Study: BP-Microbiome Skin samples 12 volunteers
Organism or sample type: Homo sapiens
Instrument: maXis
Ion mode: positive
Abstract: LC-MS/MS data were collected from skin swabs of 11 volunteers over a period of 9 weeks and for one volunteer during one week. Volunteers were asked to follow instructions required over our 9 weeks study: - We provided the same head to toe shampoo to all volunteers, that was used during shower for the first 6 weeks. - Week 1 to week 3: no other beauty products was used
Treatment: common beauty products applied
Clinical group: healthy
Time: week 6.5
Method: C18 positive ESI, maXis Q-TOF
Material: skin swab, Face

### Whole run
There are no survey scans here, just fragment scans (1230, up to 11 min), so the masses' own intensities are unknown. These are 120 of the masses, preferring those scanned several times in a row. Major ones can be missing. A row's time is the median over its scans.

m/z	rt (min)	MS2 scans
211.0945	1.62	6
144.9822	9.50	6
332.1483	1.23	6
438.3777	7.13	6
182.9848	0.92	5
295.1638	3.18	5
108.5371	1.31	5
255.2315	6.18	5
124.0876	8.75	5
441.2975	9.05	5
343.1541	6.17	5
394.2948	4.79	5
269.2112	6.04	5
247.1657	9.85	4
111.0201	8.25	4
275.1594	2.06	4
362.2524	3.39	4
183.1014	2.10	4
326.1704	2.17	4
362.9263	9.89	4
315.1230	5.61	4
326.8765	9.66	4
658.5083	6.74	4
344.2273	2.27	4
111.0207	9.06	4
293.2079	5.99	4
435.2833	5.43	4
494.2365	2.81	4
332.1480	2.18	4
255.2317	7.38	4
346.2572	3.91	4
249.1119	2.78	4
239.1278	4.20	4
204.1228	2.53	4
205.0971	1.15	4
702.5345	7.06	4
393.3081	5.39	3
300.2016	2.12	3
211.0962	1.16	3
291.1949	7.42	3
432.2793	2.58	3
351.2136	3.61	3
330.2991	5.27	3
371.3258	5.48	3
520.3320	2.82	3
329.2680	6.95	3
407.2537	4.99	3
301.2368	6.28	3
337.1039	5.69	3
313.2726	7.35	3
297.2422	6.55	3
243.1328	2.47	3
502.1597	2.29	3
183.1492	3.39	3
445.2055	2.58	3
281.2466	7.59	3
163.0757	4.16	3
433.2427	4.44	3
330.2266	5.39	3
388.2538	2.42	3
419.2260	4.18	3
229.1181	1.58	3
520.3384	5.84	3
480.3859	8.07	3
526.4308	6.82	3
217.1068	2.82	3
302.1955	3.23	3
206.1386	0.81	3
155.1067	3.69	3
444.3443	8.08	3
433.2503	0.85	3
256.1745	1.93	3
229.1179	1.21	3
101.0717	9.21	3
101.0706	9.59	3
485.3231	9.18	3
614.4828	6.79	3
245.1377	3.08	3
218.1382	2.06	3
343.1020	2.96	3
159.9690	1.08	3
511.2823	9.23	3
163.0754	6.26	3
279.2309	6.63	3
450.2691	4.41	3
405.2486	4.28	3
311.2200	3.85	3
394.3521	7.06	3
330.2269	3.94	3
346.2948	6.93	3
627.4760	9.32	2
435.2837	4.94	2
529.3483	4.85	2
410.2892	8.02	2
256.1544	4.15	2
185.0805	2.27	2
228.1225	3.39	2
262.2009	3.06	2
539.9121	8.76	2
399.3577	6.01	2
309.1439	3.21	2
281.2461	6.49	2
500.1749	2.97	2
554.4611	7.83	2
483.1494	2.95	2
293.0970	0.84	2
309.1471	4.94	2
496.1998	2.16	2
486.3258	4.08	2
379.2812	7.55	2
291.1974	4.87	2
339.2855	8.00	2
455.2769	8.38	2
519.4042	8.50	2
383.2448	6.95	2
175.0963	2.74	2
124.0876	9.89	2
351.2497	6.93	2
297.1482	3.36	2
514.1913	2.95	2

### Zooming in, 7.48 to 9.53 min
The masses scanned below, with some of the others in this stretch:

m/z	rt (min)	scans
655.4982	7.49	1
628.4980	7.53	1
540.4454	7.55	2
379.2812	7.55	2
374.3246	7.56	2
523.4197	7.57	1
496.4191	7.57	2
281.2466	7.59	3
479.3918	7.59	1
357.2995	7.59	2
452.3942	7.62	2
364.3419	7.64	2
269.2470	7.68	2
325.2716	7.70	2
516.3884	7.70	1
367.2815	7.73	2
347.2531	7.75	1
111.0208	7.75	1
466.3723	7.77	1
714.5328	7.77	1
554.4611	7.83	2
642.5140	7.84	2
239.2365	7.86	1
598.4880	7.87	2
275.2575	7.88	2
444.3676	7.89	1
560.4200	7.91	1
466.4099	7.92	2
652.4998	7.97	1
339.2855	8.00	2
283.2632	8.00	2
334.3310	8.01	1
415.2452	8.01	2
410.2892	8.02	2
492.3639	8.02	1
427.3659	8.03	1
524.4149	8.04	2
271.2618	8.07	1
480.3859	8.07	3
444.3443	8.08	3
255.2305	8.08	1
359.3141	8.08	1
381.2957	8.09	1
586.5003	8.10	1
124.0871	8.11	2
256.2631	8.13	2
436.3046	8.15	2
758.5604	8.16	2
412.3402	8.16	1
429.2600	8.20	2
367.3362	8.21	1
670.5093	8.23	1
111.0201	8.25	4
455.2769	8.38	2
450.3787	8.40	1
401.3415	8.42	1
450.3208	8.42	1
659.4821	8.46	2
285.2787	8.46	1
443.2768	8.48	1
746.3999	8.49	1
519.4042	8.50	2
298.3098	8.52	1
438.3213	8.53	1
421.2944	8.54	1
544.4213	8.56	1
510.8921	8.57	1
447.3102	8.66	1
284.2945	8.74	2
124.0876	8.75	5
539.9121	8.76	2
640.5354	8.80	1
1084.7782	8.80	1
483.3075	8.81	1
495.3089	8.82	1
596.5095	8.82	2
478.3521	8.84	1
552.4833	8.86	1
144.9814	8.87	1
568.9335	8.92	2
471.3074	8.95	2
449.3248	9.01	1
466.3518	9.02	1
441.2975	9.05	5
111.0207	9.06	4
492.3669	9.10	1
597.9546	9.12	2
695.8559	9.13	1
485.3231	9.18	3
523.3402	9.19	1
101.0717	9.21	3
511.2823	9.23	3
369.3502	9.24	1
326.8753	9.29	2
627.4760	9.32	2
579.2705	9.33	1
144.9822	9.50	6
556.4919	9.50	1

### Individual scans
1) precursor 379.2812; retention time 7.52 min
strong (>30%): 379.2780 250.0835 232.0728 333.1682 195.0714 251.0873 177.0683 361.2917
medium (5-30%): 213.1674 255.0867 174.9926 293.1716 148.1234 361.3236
The ion is C21H40NaO4+. Another ion of the same compound would help confirm this. Much of the strong signal is not assigned to this ion.

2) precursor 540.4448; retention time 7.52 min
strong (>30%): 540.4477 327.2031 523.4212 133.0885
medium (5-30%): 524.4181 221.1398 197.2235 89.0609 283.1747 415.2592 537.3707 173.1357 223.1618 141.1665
Tentative composition C28H62NO8+. A better scan would help confirm this. Confidence 0.72.
Annotated peaks:
  283.1747 = C12H27O7+
  327.2031 = C14H31O8+
  523.4212 = C28H59O8+ loss of NH3
  524.4181 = C27H58NO8+ loss of CH4
  540.4477 = C28H62NO8+ (precursor)

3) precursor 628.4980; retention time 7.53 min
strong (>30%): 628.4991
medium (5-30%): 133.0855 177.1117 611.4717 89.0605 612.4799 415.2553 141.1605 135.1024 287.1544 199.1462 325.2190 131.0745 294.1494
Tentative composition C32H70NO10+.

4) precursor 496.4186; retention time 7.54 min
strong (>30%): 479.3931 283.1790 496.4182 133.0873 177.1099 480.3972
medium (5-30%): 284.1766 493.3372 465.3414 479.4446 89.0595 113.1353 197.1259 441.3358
Tentative composition C26H58NO7+. Much of the strong signal is not assigned to this ion.

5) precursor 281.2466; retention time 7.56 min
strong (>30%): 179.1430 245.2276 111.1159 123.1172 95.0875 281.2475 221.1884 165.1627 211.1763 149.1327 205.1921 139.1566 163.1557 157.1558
Tentative composition C18H33O2+. Much of the strong signal is not assigned to this ion.

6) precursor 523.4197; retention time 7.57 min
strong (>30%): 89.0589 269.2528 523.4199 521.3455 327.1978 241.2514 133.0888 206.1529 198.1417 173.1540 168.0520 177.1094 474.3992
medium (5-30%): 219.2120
Tentative composition C28H59O8+. Much of the strong signal is not assigned to this ion.

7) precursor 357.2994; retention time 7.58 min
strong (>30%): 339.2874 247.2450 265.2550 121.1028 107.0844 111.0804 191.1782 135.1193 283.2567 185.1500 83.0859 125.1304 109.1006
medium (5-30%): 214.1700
Ion C21H41O4+, likely [M+H]+ of C21H40O4; structure open. Much of the strong signal is not assigned to this ion.

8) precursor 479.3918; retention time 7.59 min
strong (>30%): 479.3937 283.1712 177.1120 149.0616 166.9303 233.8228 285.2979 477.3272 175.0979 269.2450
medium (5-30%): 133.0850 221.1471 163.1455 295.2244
Tentative composition C26H55O7+. A better scan would help confirm this. Much of the strong signal is not assigned to this ion.

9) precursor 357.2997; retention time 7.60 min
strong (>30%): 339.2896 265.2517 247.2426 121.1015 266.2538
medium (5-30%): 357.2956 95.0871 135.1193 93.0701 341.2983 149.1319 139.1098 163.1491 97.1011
C21H40O4, [M+H]+: MG 18:1 or an isomer (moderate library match). (monoacylglycerol).
Annotated peaks:
  93.0701 = C7H9+
  97.1011 = C7H13+
  121.1015 = C9H13+
  149.1319 = C11H17+
  163.1491 = C12H19+
  247.2426 = C18H31+
  265.2517 = C18H33O+ loss of C3H8O3
  339.2896 = C21H39O3+ loss of H2O
  357.2956 = C21H41O4+ (precursor)

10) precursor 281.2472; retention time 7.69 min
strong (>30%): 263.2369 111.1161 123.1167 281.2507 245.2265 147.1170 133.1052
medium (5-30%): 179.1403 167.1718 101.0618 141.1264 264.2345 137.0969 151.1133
The ion is C18H33O2+. Confidence 1.00.
Annotated peaks:
  111.1161 = C8H15+ loss of C10H18O2
  123.1167 = C9H15+ loss of C9H18O2
  137.0969 = C9H13O+ loss of C9H20O
  141.1264 = C9H17O+ loss of C9H16O
  147.1170 = C11H15+
  245.2265 = C18H29+ loss of 2 H2O
  263.2369 = C18H31O+ loss of H2O

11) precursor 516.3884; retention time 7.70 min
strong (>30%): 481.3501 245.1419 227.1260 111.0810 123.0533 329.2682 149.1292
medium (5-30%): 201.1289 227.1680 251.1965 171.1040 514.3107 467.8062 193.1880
Mass differences fit H2O + NH3 to 481.3501. Candidate ion formulas, none certain: C28H54NO7+, score 0.71. If right, neutral C28H53NO7, [M+H]+. Under C28H54NO7+: assigned product ions: 481.3501 C28H49O6+, 329.2682 C19H37O4+, 227.1260 C12H19O4+, 201.1289 C14H17O+, 111.0810 C7H11O+. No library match.

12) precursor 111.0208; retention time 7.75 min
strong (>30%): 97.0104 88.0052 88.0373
Tentative composition C2H8O3P+. A better scan would help confirm this. Much of the strong signal is not assigned to this ion.

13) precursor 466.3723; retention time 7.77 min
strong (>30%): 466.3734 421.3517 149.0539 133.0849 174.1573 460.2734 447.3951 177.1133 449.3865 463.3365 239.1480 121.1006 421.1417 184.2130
Mass differences fit CH3NO to 421.3517. Formula: undetermined. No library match.

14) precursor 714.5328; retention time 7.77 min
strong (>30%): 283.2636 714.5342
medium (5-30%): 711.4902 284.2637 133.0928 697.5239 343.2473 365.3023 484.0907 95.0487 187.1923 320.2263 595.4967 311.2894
Tentatively CCCCCCCCCCCCCCCC(=O)OCCOCCOCCOCCOCCOCCOCCOCCOCCOCCO or a related isomer (C36H72O12, [M+NH4]+). Confidence 0.64. Likely class: Fatty Acyls. A better scan would help confirm this.
Annotated peaks:
  95.0487 = C6H7O+
  283.2636 = C18H35O2+
  343.2473 = C19H35O5+
  365.3023 = C23H41O3+
  714.5342 = C36H76NO12+ (precursor)

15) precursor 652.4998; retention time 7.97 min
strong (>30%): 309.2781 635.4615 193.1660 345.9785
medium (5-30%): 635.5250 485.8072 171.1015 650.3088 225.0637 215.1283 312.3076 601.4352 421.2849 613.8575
The ion is C34H70NO10+. A better scan would help confirm this.

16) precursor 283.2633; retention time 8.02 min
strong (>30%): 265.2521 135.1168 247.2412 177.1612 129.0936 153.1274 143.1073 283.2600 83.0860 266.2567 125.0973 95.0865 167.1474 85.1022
The ion is C18H35O2+. Confidence 0.99.
Annotated peaks:
  83.0860 = C6H11+
  85.1022 = C6H13+ loss of C12H22O2
  95.0865 = C7H11+ loss of C11H24O2
  125.0973 = C8H13O+ loss of C10H22O
  135.1168 = C10H15+
  143.1073 = C8H15O2+ loss of C10H20
  153.1274 = C10H17O+ loss of C8H18O
  247.2412 = C18H31+ loss of 2 H2O
  265.2521 = C18H33O+ loss of H2O
  283.2600 = C18H35O2+ (precursor)

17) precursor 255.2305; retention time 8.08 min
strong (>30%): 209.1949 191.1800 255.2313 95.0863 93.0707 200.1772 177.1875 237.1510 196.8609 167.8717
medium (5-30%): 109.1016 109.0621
The ion is C16H31O2+. A better scan would help confirm this.

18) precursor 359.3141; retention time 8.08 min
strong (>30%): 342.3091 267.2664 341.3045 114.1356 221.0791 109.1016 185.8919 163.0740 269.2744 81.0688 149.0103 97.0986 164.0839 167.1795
The ion is C21H43O4+. A better scan would help confirm this. Much of the strong signal is not assigned to this ion.

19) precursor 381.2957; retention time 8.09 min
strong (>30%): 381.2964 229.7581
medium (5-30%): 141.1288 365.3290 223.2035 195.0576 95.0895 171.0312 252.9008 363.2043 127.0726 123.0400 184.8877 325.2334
The ion is C21H42NaO4+. Another ion of the same compound would help confirm this.

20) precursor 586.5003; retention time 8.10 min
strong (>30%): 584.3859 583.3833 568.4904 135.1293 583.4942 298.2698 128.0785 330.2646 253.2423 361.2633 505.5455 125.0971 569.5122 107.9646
Tentative composition C34H68NO6+. A better scan would help confirm this. Much of the strong signal is not assigned to this ion.

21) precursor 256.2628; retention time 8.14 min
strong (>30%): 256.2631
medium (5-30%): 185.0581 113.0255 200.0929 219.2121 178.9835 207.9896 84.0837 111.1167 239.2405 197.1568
Tentative composition C16H34NO+. A better scan would help confirm this.

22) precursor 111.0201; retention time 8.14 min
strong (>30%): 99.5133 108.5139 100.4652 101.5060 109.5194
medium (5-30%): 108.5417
Tentative composition C2H8O3P+. A better scan would help confirm this. Much of the strong signal is not assigned to this ion.

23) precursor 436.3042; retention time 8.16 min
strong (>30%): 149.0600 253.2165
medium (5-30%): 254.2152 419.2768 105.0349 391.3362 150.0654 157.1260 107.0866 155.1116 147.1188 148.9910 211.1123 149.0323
Tentative composition C25H42NO5+. A better scan would help confirm this. Confidence 0.71.
Annotated peaks:
  107.0866 = C8H11+
  149.0600 = C9H9O2+
  211.1123 = C15H15O+
  253.2165 = C16H29O2+ loss of C9H13NO3
  419.2768 = C25H39O5+ loss of NH3

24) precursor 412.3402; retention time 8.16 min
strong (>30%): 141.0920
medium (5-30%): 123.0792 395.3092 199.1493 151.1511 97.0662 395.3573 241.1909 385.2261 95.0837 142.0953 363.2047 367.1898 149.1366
Tentative composition C24H46NO4+. A better scan would help confirm this. Much of the strong signal is not assigned to this ion.

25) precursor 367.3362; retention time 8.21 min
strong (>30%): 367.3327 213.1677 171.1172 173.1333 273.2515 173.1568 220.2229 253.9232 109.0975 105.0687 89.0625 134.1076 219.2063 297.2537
Tentative composition C27H43+. A better scan would help confirm this. Much of the strong signal is not assigned to this ion.

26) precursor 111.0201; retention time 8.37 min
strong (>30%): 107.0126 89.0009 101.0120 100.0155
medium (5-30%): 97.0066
Tentative composition C2H8O3P+. A better scan would help confirm this. Much of the strong signal is not assigned to this ion.

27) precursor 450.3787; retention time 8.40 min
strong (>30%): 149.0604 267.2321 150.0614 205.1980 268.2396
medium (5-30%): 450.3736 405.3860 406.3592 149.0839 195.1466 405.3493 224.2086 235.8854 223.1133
Formula: undetermined. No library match.

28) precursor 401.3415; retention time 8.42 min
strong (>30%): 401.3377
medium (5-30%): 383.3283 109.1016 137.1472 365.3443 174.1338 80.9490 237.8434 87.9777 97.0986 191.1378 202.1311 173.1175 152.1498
The ion is C27H45O2+.

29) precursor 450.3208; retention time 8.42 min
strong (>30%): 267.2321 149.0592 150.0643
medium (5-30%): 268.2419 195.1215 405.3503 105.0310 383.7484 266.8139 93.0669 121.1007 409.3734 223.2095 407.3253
Tentative composition C26H44NO5+. Much of the strong signal is not assigned to this ion.

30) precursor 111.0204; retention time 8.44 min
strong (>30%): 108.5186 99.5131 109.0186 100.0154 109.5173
Tentative composition C2H8O3P+. A better scan would help confirm this. Much of the strong signal is not assigned to this ion.

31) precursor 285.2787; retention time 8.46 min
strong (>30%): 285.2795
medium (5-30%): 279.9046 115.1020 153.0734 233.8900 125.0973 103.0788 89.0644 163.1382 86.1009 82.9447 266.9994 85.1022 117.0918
Tentative composition C18H37O2+. A better scan would help confirm this. Much of the strong signal is not assigned to this ion.

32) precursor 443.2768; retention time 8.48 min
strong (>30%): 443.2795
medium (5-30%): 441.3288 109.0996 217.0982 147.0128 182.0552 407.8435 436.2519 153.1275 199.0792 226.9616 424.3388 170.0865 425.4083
Tentative composition C25H40NaO5+. Another ion of the same compound would help confirm this.

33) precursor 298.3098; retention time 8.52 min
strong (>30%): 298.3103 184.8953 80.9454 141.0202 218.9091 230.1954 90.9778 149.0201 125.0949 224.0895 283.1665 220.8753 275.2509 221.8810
Tentative composition C19H40NO+. A better scan would help confirm this. Much of the strong signal is not assigned to this ion.

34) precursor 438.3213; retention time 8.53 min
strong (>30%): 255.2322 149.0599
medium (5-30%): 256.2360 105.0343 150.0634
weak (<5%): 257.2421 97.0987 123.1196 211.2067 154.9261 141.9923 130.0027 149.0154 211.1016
Tentative composition C25H44NO5+. A better scan would help confirm this. Confidence 0.72.
Annotated peaks:
  105.0343 = C7H5O+
  149.0599 = C9H9O2+
  255.2322 = C16H31O2+ loss of C9H13NO3

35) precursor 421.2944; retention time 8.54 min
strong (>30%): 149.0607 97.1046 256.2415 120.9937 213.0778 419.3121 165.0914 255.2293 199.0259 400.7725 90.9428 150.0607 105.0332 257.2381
Tentative composition C25H41O5+. Much of the strong signal is not assigned to this ion.

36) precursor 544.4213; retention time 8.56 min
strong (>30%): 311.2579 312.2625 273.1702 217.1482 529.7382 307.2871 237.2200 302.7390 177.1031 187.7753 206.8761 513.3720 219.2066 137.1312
Tentative composition C30H58NO7+. A better scan would help confirm this. Much of the strong signal is not assigned to this ion.

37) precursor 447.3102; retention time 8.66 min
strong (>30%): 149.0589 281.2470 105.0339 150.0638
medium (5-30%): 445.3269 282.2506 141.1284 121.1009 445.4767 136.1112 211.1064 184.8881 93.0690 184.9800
Tentative composition C27H43O5+. Confidence 0.58.
Annotated peaks:
  93.0690 = C7H9+
  105.0339 = C7H5O+
  121.1009 = C9H13+
  141.1284 = C9H17O+
  149.0589 = C9H9O2+
  281.2470 = C18H33O2+ loss of C9H10O3

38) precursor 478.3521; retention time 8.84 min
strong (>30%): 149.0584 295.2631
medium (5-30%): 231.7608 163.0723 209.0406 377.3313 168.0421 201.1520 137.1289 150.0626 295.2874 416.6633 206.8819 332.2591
Tentative composition C28H48NO5+. Confidence 0.57.
Annotated peaks:
  149.0584 = C9H9O2+
  295.2631 = C19H35O2+ loss of C9H13NO3
  332.2591 = C21H34NO2+ loss of C7H14O3

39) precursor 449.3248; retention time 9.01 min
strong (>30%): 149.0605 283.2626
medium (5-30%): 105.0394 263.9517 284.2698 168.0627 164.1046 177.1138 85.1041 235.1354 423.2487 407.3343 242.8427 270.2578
Tentative composition C27H45O5+. Another ion of the same compound would help confirm this.

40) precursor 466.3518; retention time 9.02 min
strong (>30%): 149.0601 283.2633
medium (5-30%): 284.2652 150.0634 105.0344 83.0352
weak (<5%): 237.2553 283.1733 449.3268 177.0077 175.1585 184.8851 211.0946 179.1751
Likely 2-(2-hexadecanoyloxyethoxy)ethyl benzoate, CCCCCCCCCCCCCCCC(=O)OCCOCCOC(=O)c1ccccc1 or a close isomer (C27H44O5, [M+NH4]+). Confidence 0.73.
Annotated peaks:
  105.0344 = C7H5O+
  149.0601 = C9H9O2+
  211.0946 = C11H15O4+
  237.2553 = C17H33+
  283.2633 = C18H35O2+ loss of C9H13NO3
  449.3268 = C27H45O5+ loss of NH3

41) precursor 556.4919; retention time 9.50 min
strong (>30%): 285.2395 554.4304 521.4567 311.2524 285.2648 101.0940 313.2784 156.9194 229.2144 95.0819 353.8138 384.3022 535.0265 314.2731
Tentative composition C33H66NO5+. Much of the strong signal is not assigned to this ion.

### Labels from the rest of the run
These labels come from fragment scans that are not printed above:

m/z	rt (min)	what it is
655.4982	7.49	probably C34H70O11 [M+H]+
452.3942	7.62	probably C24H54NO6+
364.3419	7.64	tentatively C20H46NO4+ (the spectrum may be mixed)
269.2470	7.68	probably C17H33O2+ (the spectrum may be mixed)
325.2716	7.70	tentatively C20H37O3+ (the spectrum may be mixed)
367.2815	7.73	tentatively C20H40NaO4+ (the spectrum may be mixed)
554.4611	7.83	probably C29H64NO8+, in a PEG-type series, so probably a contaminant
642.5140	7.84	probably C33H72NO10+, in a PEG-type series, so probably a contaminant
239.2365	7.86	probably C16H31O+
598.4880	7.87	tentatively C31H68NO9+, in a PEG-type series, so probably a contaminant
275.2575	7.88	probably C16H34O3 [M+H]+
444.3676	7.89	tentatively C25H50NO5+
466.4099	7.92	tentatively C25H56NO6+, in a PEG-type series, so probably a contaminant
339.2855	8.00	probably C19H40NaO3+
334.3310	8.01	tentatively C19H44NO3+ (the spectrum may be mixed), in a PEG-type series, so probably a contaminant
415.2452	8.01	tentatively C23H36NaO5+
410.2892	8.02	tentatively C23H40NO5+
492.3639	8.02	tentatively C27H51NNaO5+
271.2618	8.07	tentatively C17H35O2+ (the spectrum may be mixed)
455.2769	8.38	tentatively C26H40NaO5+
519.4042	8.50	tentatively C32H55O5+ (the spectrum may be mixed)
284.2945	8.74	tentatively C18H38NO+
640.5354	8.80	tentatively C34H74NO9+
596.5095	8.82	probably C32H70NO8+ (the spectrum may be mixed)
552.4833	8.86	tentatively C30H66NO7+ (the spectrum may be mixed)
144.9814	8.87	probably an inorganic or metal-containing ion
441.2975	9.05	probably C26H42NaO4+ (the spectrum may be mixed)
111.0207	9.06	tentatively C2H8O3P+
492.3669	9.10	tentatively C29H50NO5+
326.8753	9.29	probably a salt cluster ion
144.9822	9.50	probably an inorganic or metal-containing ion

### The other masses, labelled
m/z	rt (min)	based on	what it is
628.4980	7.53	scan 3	tentatively C32H70NO10+
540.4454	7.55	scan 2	tentatively C28H62NO8+
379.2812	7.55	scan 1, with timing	probably [M+Na]+ of the molecule that gives 357.2995 (tentatively MG 18:1 or an isomer)
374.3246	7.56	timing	probably [M+NH4]+ of the molecule that gives 357.2995 (tentatively MG 18:1 or an isomer)
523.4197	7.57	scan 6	tentatively C28H59O8+ (the spectrum may be mixed)
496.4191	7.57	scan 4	tentatively C26H58NO7+ (the spectrum may be mixed)
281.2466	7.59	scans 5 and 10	tentatively C18H33O2+ (the spectrum may be mixed)
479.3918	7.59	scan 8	tentatively C26H55O7+ (the spectrum may be mixed)
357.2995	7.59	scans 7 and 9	tentatively MG 18:1 or an isomer, C21H40O4 [M+H]+
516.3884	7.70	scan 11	no label
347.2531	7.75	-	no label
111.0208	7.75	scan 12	tentatively C2H8O3P+ (the spectrum may be mixed)
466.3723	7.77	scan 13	no label
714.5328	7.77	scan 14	tentatively CCCCCCCCCCCCCCCC(=O)OCCOCCOCCOCCOCCOCCOCCOCCOCCOCCO or an isomer, C36H72O12 [M+NH4]+, usually a lab contaminant
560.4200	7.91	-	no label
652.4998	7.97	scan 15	probably C34H70NO10+
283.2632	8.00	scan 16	C18H35O2+
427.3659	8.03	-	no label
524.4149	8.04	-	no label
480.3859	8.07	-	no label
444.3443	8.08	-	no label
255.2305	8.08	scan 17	probably C16H31O2+
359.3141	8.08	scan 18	probably C21H43O4+ (the spectrum may be mixed)
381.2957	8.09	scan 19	probably C21H42NaO4+
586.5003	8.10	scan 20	tentatively C34H68NO6+ (the spectrum may be mixed)
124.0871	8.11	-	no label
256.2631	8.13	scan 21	tentatively C16H34NO+
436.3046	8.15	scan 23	tentatively C25H42NO5+
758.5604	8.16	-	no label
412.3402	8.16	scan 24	tentatively C24H46NO4+ (the spectrum may be mixed)
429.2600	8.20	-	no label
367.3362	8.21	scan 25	tentatively C27H43+ (the spectrum may be mixed)
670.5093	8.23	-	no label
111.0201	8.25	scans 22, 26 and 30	tentatively C2H8O3P+ (the spectrum may be mixed)
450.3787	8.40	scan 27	no label
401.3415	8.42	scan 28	probably C27H45O2+
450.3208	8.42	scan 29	tentatively C26H44NO5+ (the spectrum may be mixed)
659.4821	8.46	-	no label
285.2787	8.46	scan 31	tentatively C18H37O2+ (the spectrum may be mixed)
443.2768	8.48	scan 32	tentatively C25H40NaO5+
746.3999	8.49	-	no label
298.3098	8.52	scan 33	tentatively C19H40NO+ (the spectrum may be mixed)
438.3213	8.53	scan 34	tentatively C25H44NO5+
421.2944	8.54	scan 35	tentatively C25H41O5+ (the spectrum may be mixed)
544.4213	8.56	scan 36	tentatively C30H58NO7+ (the spectrum may be mixed)
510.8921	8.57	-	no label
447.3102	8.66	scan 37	tentatively C27H43O5+
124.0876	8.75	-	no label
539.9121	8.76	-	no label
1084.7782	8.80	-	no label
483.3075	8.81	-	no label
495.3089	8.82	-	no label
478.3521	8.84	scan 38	tentatively C28H48NO5+
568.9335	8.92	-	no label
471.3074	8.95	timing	probably [M+Na]+ of the molecule that gives 466.3518 (likely 2-(2-hexadecanoyloxyethoxy)ethyl benzoate or an isomer), usually a lab contaminant
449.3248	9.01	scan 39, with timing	probably [M+H]+ of the molecule that gives 466.3518 (likely 2-(2-hexadecanoyloxyethoxy)ethyl benzoate or an isomer), usually a lab contaminant
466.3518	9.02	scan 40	likely 2-(2-hexadecanoyloxyethoxy)ethyl benzoate or an isomer, C27H44O5 [M+NH4]+, usually a lab contaminant
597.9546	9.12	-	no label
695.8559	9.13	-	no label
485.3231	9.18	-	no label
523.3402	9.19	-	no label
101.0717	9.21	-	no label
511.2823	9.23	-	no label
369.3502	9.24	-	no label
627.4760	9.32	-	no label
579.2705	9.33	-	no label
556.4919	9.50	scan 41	tentatively C33H66NO5+ (the spectrum may be mixed)

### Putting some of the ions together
- At 7.59 min, 3 masses probably come from one molecule, tentatively MG 18:1 or an isomer (C21H40O4): 357.2995 [M+H]+, 379.2812 [M+Na]+ and 374.3246 [M+NH4]+.
- At 9.02 min, 3 masses probably come from one molecule, likely 2-(2-hexadecanoyloxyethoxy)ethyl benzoate or an isomer (C27H44O5), usually a lab contaminant: 466.3518 [M+NH4]+, 449.3248 [M+H]+ and 471.3074 [M+Na]+.